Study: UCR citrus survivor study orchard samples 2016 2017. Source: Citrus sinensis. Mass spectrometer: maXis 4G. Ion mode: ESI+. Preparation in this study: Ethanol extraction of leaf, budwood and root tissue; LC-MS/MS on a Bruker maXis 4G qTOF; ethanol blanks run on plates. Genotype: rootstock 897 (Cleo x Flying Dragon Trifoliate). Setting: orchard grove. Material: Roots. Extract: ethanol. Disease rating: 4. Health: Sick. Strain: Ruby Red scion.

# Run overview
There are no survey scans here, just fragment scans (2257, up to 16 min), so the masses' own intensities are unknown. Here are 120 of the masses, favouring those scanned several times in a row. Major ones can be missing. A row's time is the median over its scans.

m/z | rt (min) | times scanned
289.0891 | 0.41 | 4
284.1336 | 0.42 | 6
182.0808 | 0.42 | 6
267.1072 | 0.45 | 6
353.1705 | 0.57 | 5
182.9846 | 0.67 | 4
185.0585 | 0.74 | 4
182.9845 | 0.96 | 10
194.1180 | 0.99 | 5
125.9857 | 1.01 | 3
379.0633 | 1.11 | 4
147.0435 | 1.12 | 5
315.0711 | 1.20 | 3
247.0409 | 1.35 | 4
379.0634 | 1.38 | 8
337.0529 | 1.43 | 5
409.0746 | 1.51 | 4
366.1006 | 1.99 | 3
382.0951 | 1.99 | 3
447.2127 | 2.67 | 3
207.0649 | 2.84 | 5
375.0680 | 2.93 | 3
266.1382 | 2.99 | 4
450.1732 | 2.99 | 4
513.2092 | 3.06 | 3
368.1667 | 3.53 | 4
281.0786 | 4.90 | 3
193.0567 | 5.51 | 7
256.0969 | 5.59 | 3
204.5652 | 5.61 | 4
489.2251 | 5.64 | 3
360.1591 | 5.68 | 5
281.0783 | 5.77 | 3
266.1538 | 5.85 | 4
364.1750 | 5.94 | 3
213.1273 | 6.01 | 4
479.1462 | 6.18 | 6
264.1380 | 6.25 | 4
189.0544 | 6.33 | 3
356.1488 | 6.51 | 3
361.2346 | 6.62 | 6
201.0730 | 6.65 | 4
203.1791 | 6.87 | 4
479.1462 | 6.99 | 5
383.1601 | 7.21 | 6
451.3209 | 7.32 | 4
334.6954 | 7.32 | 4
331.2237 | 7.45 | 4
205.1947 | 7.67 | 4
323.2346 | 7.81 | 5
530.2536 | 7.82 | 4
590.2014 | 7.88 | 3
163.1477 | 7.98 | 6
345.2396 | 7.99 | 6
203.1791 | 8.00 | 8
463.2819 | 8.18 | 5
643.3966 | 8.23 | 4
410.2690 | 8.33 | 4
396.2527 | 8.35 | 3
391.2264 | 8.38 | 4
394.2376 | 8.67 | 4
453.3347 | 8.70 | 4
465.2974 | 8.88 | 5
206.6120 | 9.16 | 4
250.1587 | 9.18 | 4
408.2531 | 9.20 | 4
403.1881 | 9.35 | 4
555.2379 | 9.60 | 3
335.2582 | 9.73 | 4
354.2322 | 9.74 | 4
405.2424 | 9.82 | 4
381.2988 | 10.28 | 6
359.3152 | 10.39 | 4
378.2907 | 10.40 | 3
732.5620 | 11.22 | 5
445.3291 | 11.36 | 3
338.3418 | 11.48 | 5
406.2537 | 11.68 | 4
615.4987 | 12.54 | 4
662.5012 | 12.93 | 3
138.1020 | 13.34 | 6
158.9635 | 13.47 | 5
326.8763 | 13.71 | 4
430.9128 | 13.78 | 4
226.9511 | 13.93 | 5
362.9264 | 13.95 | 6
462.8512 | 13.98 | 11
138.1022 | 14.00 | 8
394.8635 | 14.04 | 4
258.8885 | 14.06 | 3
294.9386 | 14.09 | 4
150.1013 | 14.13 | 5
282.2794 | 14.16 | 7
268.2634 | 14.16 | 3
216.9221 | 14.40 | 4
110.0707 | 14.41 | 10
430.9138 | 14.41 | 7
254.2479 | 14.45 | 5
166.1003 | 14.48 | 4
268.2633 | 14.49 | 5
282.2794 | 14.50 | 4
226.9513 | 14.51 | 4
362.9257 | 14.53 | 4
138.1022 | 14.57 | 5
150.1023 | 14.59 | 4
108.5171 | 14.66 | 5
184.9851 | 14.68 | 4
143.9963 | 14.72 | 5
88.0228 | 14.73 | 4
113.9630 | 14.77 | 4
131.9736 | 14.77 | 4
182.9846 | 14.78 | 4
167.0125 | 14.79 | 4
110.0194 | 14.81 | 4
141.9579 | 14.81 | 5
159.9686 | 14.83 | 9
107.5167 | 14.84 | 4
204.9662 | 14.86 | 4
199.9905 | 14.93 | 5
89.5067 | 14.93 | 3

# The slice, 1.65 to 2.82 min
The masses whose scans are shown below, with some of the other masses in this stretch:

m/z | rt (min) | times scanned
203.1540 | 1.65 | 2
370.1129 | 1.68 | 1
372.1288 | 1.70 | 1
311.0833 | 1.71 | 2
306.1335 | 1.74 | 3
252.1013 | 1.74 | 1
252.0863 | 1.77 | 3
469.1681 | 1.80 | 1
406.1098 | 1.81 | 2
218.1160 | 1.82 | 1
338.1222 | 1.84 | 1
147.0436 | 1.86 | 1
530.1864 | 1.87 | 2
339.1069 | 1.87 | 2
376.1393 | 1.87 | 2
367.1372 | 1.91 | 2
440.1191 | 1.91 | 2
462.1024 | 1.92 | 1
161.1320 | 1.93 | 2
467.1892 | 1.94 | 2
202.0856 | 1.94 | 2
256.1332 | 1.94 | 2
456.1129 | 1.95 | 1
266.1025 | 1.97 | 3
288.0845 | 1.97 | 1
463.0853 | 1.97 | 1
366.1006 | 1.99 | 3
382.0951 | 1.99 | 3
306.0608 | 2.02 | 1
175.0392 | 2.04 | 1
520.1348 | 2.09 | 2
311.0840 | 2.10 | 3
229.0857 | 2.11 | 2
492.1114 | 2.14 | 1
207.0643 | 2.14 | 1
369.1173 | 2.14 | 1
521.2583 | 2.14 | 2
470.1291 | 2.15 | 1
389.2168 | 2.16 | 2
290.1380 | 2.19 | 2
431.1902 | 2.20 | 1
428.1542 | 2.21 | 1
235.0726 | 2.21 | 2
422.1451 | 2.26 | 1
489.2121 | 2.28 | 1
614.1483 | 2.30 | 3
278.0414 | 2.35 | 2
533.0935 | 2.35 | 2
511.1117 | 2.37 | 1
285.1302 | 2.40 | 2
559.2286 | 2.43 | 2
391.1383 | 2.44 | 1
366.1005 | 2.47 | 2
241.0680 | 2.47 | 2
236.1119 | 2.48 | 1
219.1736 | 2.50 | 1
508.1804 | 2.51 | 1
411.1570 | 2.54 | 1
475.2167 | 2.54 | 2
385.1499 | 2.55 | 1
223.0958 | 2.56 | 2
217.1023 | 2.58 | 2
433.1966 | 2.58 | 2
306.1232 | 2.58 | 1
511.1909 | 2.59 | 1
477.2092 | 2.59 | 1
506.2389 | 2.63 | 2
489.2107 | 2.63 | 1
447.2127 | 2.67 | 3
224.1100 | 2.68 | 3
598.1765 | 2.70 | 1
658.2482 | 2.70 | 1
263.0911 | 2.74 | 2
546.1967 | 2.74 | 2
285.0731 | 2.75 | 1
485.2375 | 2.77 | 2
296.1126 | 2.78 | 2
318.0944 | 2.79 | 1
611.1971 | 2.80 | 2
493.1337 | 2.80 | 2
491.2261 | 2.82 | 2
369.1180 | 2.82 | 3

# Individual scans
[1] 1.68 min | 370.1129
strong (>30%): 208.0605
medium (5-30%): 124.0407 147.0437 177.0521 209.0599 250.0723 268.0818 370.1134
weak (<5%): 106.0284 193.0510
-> Likely formula C16H19NO9 ([M+H]+, ion C16H20NO9+).
Peak formulas, by exact mass: 147.0437 = C9H7O2+; 208.0605 = C10H10NO4+; 209.0599 = C14H9O2+; 250.0723 = C12H12NO5+; 268.0818 = C12H14NO6+; 370.1134 = C16H20NO9+ (precursor)

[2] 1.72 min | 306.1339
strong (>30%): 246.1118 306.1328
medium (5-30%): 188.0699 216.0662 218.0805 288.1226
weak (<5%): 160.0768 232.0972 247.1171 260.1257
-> Likely formula C16H19NO5 ([M+H]+, ion C16H20NO5+). Class: Quinolines and derivatives.
Ranked candidates for C16H19NO5 [M+H]+: zanthodioline, COc1cccc2c3c(c(=O)n(C)c12)C(O)C(O)C(C)(C)O3 0.06; COc1cccc2c(=O)c3c(n(C)c12)OC(C(C)(O)CO)C3 (in silico) 0.05; COc1c(CC(=O)C(C)(C)O)c(=O)n(C)c2c(O)cccc12 (in silico) 0.03; something else 0.86
Peak formulas, by exact mass: 188.0699 = C11H10NO2+; 216.0662 = C12H10NO3+; 218.0805 = C12H12NO3+; 232.0972 = C13H14NO3+; 246.1118 = C14H16NO3+; 260.1257 = C15H18NO3+; 288.1226 = C16H18NO4+; 306.1328 = C16H20NO5+ (precursor)

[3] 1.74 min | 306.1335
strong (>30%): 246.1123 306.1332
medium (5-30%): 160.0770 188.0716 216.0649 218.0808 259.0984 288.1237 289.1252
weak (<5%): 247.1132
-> Likely formula C16H19NO5 ([M+H]+, ion C16H20NO5+). Class: Quinolines and derivatives.
Ranked candidates for C16H19NO5 [M+H]+: zanthodioline, COc1cccc2c3c(c(=O)n(C)c12)C(O)C(O)C(C)(C)O3 0.06; COc1cccc2c(=O)c3c(n(C)c12)OC(C(C)(O)CO)C3 (in silico) 0.05; COc1c(CC(=O)C(C)(C)O)c(=O)n(C)c2c(O)cccc12 (in silico) 0.03; something else 0.86
Peak formulas, by exact mass: 188.0716 = C11H10NO2+; 216.0649 = C12H10NO3+; 218.0808 = C12H12NO3+; 246.1123 = C14H16NO3+; 288.1237 = C16H18NO4+; 306.1332 = C16H20NO5+ (precursor)

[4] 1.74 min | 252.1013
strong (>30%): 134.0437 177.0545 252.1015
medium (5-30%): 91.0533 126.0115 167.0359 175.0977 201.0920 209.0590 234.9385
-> Candidate ion formulas, none certain: C8H18N3O4S+ 0.10.

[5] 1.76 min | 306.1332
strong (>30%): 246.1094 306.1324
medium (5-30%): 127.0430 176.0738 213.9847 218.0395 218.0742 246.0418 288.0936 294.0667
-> Ion formula probably C16H20NO5+. This scan alone may not settle the call. Some main peaks are unassigned, so the spectrum may be mixed.

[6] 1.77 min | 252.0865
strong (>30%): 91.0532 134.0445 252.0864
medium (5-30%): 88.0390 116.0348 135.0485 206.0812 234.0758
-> Phenylacetylaspartic acid, C12H13NO5, [M+H]+, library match (level 2). SMILES c1(CC(=O)NC(CC(=O)O)C(=O)O)ccccc1 Isomers are not excluded. Class: Organic acids and derivatives > Carboxylic acids and derivatives.
Peak formulas, by exact mass: 88.0390 = C3H6NO2+; 91.0532 = C7H7+ benzyl/tropylium; 116.0348 = C4H6NO3+; 134.0445 = C4H8NO4+ (piece *NC(CC(=O)O)C(=O)O); 206.0812 = C11H12NO3+; 234.0758 = C12H12NO4+; 252.0864 = C12H14NO5+ (precursor)

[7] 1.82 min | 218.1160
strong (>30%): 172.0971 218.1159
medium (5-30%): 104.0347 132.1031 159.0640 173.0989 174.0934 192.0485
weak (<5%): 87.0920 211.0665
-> Ion formula probably C13H16NO2+. This scan alone may not settle the call.

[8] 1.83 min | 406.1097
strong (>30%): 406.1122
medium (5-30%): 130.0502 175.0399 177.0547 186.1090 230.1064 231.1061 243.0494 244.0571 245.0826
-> Ion formula probably C17H21NNaO9+. Another ion of the same compound would help confirm this.
Peak formulas, by exact mass: 130.0502 = C5H8NO3+; 175.0399 = C10H7O3+; 177.0547 = C10H9O3+; 243.0494 = C10H11O7+; 244.0571 = C11H11NNaO4+; 406.1122 = C17H21NNaO9+ (precursor)

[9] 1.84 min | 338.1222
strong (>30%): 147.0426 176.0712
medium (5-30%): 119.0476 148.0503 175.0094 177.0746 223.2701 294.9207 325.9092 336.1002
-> Likely formula C16H19NO7 ([M+H]+, ion C16H20NO7+). This scan alone may not settle the call.
Ranked candidates for C16H19NO7 [M+H]+: Cn1c(=O)cc(OC2OC(CO)C(O)C(O)C2O)c2ccccc21 (in silico) 0.11; something else 0.89
Peak formulas, by exact mass: 119.0476 = C8H7O+; 147.0426 = C9H7O2+; 176.0712 = C10H10NO2+

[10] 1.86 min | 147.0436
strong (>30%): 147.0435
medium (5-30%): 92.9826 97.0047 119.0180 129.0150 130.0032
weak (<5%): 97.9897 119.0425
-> Ion formula probably C9H7O2+. This scan alone may not settle the call.

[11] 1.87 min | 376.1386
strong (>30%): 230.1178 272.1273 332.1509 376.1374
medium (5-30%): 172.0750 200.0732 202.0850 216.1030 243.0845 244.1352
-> Unknown.

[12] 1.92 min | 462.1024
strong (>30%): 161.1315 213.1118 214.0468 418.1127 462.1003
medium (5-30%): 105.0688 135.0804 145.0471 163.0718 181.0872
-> Likely formula C19H21NO11 ([M+Na]+, ion C19H21NNaO11+). Another ion of the same compound would help confirm this.
Peak formulas, by exact mass: 105.0688 = C8H9+; 135.0804 = C9H11O+; 145.0471 = C4H10NaO4+; 161.1315 = C12H17+; 163.0718 = C8H12NaO2+; 213.1118 = C11H17O4+; 214.0468 = C10H9NNaO3+; 418.1127 = C18H21NNaO9+; 462.1003 = C19H21NNaO11+ (precursor)

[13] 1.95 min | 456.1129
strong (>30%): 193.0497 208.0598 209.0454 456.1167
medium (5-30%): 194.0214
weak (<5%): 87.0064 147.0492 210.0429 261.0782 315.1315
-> Ion formula probably C19H22NO12+.
Peak formulas, by exact mass: 87.0064 = C3H3O3+; 193.0497 = C10H9O4+; 208.0598 = C10H10NO4+; 209.0454 = C10H9O5+; 456.1167 = C19H22NO12+ (precursor)

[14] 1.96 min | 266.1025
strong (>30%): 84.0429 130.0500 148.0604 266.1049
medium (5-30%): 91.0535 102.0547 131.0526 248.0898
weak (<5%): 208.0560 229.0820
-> [M+H]+ of C13H15NO5. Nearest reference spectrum N-Phenylacetylglutamic acid, O=C(O)CCC(NC(=O)Cc1ccccc1)C(=O)O; the fit is partial, so an isomer is as likely. (Organic acids and derivatives / Carboxylic acids and derivatives).
Peak formulas, by exact mass: 84.0429 = C4H6NO+; 91.0535 = C7H7+; 102.0547 = C4H8NO2+; 130.0500 = C5H8NO3+; 148.0604 = C5H10NO4+

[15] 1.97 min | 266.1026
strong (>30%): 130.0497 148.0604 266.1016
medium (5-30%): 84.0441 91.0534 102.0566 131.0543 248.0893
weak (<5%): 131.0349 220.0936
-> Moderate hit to N-Phenylacetylglutamic acid, O=C(O)CCC(NC(=O)Cc1ccccc1)C(=O)O; C13H15NO5 as [M+H]+. The formula is firmer than the structure.
Peak formulas, by exact mass: 84.0441 = C4H6NO+; 91.0534 = C7H7+; 130.0497 = C5H8NO3+; 148.0604 = C5H10NO4+; 266.1016 = C13H16NO5+ (precursor)

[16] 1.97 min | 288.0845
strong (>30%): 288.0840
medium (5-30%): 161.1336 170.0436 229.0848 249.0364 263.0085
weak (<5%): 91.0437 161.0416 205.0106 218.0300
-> The ion is C13H15NNaO5+. Another ion of the same compound would help confirm this.

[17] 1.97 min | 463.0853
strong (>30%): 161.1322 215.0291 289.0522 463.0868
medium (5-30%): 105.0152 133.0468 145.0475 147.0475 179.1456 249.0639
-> Small ions: 161.1322 C12H17+.

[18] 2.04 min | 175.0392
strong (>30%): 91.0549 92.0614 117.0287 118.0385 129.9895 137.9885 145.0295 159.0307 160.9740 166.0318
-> Likely formula C10H6O3 ([M+H]+, ion C10H7O3+). Some main peaks are unassigned, so the spectrum may be mixed.

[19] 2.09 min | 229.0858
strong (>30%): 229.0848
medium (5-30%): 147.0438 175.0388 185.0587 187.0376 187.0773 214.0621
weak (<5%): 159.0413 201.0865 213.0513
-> The ion is C14H13O3+.
Peak formulas, by exact mass: 147.0438 = C9H7O2+; 175.0388 = C10H7O3+; 185.0587 = C12H9O2+; 187.0376 = C11H7O3+; 229.0848 = C14H13O3+ (precursor)

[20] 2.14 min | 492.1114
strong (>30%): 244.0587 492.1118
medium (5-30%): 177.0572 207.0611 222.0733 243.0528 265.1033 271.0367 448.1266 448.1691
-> Ion formula probably C20H23NNaO12+.
Peak formulas, by exact mass: 207.0611 = C9H12NaO4+; 265.1033 = C12H18NaO5+; 492.1118 = C20H23NNaO12+ (precursor)

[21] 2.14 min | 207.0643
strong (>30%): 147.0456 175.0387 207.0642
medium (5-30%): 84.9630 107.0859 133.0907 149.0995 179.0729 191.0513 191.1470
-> The ion is C11H11O4+.

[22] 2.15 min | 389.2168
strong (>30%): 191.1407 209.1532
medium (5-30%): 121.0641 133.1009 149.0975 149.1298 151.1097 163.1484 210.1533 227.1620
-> Likely formula C19H32O8 ([M+H]+, ion C19H33O8+). Class: Fatty Acyls.
Peak formulas, by exact mass: 121.0641 = C8H9O+; 133.1009 = C10H13+; 163.1484 = C12H19+; 191.1407 = C13H19O+; 209.1532 = C13H21O2+; 227.1620 = C13H23O3+

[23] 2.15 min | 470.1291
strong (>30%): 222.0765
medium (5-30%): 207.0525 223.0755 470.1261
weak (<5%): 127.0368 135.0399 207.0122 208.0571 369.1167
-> Ion formula probably C20H24NO12+.
Peak formulas, by exact mass: 222.0765 = C11H12NO4+; 223.0755 = C15H11O2+; 470.1261 = C20H24NO12+ (precursor)

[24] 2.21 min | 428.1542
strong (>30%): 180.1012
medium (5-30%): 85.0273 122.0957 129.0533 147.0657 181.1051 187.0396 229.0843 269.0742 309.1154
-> Ion formula probably C19H26NO10+. This scan alone may not settle the call.
Peak formulas, by exact mass: 85.0273 = C4H5O2+; 122.0957 = C8H12N+; 129.0533 = C6H9O3+; 147.0657 = C6H11O4+; 180.1012 = C10H14NO2+; 187.0396 = C11H7O3+; 229.0843 = C14H13O3+; 309.1154 = C12H21O9+

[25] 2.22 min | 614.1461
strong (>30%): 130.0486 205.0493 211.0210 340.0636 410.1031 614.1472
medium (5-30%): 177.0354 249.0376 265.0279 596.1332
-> Ion formula probably C25H32N3O11S2+.
Peak formulas, by exact mass: 130.0486 = C5H8NO3+; 177.0354 = C10H9OS+; 205.0493 = C11H9O4+; 596.1332 = C25H30N3O10S2+; 614.1472 = C25H32N3O11S2+ (precursor)

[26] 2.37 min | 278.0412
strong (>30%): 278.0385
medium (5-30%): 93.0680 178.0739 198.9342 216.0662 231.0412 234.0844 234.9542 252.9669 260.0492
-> Ion formula probably C9H10ClN5NaO2+. This scan alone may not settle the call.

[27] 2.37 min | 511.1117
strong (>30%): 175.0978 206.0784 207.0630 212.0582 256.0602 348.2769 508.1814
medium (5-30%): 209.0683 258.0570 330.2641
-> Tentatively Imidacloprid, O=[N+]([O-])N=C1NCCN1Cc1ccc(Cl)nc1 or a related isomer (C9H10ClN5O2, [2M+H]+). Another ion of the same compound would help confirm this.
Peak formulas, by exact mass: 209.0683 = C7H14ClN2O3+

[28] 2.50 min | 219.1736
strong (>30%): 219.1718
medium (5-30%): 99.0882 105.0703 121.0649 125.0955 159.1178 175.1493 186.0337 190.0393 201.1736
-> Ion formula probably C15H23O+.

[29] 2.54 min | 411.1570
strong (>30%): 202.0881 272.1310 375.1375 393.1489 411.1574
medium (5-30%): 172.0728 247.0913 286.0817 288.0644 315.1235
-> Candidate ion formulas, none certain: C19H27N2O6S+ 0.14.

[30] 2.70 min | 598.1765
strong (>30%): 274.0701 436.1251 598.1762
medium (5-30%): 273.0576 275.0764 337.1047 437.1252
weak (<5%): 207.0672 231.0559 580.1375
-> Likely formula C26H31NO15 ([M+H]+, ion C26H32NO15+).
Peak formulas, by exact mass: 273.0576 = C11H13O8+; 274.0701 = C14H12NO5+; 337.1047 = C20H17O5+; 436.1251 = C20H22NO10+; 598.1762 = C26H32NO15+ (precursor)

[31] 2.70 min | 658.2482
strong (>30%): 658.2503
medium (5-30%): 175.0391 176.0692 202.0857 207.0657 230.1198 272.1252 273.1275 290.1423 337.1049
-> Candidate ion formulas, none certain: C28H45NNaO13S+ 0.09.

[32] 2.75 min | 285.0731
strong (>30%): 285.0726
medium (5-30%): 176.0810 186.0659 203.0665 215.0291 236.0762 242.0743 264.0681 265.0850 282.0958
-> The ion is C14H14NaO5+. Another ion of the same compound would help confirm this.

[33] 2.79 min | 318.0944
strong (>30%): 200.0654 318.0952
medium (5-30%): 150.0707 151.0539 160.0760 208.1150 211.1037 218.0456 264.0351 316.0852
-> The ion is C14H17NNaO6+. Another ion of the same compound would help confirm this.

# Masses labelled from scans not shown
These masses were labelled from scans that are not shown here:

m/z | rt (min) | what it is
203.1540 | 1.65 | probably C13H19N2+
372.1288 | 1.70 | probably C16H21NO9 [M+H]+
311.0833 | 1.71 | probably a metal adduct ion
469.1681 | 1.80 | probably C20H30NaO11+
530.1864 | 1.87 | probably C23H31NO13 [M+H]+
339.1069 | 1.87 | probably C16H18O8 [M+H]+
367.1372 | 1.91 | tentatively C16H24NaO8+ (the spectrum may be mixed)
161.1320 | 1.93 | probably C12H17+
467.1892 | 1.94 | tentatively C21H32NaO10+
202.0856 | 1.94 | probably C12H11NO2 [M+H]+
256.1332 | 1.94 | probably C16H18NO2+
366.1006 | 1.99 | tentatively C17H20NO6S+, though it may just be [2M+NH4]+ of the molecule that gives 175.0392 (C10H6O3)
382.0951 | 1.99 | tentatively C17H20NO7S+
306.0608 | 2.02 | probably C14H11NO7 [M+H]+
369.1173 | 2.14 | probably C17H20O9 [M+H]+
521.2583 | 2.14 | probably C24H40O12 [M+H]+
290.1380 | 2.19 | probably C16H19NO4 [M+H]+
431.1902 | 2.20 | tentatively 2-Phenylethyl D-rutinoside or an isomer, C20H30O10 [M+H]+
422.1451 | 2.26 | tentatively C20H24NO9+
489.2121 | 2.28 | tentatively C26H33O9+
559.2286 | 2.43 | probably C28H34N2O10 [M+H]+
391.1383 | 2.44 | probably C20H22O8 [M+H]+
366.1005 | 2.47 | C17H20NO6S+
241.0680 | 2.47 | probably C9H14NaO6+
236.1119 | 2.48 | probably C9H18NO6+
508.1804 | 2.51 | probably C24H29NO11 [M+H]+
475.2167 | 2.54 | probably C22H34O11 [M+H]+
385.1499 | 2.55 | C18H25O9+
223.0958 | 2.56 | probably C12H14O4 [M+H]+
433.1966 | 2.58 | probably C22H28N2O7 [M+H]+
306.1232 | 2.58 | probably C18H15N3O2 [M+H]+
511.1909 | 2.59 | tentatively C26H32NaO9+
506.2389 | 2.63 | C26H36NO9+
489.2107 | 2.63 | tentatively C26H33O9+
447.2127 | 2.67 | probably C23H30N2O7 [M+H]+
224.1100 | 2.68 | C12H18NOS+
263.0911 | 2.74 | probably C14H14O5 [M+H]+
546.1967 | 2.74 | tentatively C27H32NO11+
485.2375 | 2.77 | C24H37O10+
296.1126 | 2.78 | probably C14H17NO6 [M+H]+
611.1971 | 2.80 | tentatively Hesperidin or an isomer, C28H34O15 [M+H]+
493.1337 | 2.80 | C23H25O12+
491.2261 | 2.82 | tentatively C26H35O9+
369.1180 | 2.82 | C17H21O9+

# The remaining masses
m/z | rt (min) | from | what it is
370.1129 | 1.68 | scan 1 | probably C16H19NO9 [M+H]+
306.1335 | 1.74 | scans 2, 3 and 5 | probably C16H19NO5 [M+H]+
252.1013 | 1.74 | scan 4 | unknown
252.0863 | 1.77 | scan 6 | putatively Phenylacetylaspartic acid, C12H13NO5 [M+H]+
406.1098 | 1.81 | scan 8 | tentatively C17H21NNaO9+
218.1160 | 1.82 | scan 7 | tentatively C13H16NO2+
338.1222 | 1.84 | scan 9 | probably C16H19NO7 [M+H]+
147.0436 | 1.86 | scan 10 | tentatively C9H7O2+
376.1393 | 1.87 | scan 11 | unknown
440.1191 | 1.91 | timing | probably [M+H]+ of the molecule that gives 462.1024 (C19H21NO11)
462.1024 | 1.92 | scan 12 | probably C19H21NO11 [M+Na]+
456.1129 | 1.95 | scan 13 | tentatively C19H22NO12+
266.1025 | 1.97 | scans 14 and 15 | tentatively N-Phenylacetylglutamic acid or an isomer, C13H15NO5 [M+H]+
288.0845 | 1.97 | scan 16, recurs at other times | probably C13H15NNaO5+ (perhaps background, or a peak's tail)
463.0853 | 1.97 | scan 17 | unknown
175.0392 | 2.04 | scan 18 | probably C10H6O3 [M+H]+ (the spectrum may be mixed)
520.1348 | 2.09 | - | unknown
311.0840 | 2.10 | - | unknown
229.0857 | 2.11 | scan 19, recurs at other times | C14H13O3+ (perhaps background, or a peak's tail)
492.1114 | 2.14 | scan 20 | tentatively C20H23NNaO12+
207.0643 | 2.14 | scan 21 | probably C11H11O4+
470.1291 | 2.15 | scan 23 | tentatively C20H24NO12+
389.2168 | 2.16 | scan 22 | probably C19H32O8 [M+H]+
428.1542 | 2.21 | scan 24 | tentatively C19H26NO10+
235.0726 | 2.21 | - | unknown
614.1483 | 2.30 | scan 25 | tentatively C25H32N3O11S2+
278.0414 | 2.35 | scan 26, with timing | probably [M+Na]+ of the molecule that gives 511.1117 (tentatively Imidacloprid or an isomer)
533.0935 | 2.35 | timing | probably [2M+Na]+ of the molecule that gives 511.1117 (tentatively Imidacloprid or an isomer)
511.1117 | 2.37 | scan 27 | tentatively Imidacloprid or an isomer, C9H10ClN5O2 [2M+H]+
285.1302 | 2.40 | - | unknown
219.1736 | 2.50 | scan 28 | tentatively C15H23O+
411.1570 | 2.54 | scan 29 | unknown
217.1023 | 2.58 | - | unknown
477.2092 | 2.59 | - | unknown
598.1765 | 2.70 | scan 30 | probably C26H31NO15 [M+H]+
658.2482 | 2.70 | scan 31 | unknown
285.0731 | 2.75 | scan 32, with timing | probably [M+Na]+ of the molecule that gives 263.0911 (C14H14O5)
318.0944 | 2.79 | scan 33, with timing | probably [M+Na]+ of the molecule that gives 296.1126 (C14H17NO6)

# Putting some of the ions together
- At 1.92 min, 2 masses probably come from one molecule, C19H21NO11: 462.1024 [M+Na]+ and 440.1191 [M+H]+.
- At 2.37 min, 3 masses probably come from one molecule, tentatively Imidacloprid or an isomer (C9H10ClN5O2): 511.1117 [2M+H]+, 278.0414 [M+Na]+ and 533.0935 [2M+Na]+.
- At 2.74 min, 2 masses probably come from one molecule, C14H14O5: 263.0911 [M+H]+ and 285.0731 [M+Na]+.
- At 2.78 min, 2 masses probably come from one molecule, C14H17NO6: 296.1126 [M+H]+ and 318.0944 [M+Na]+.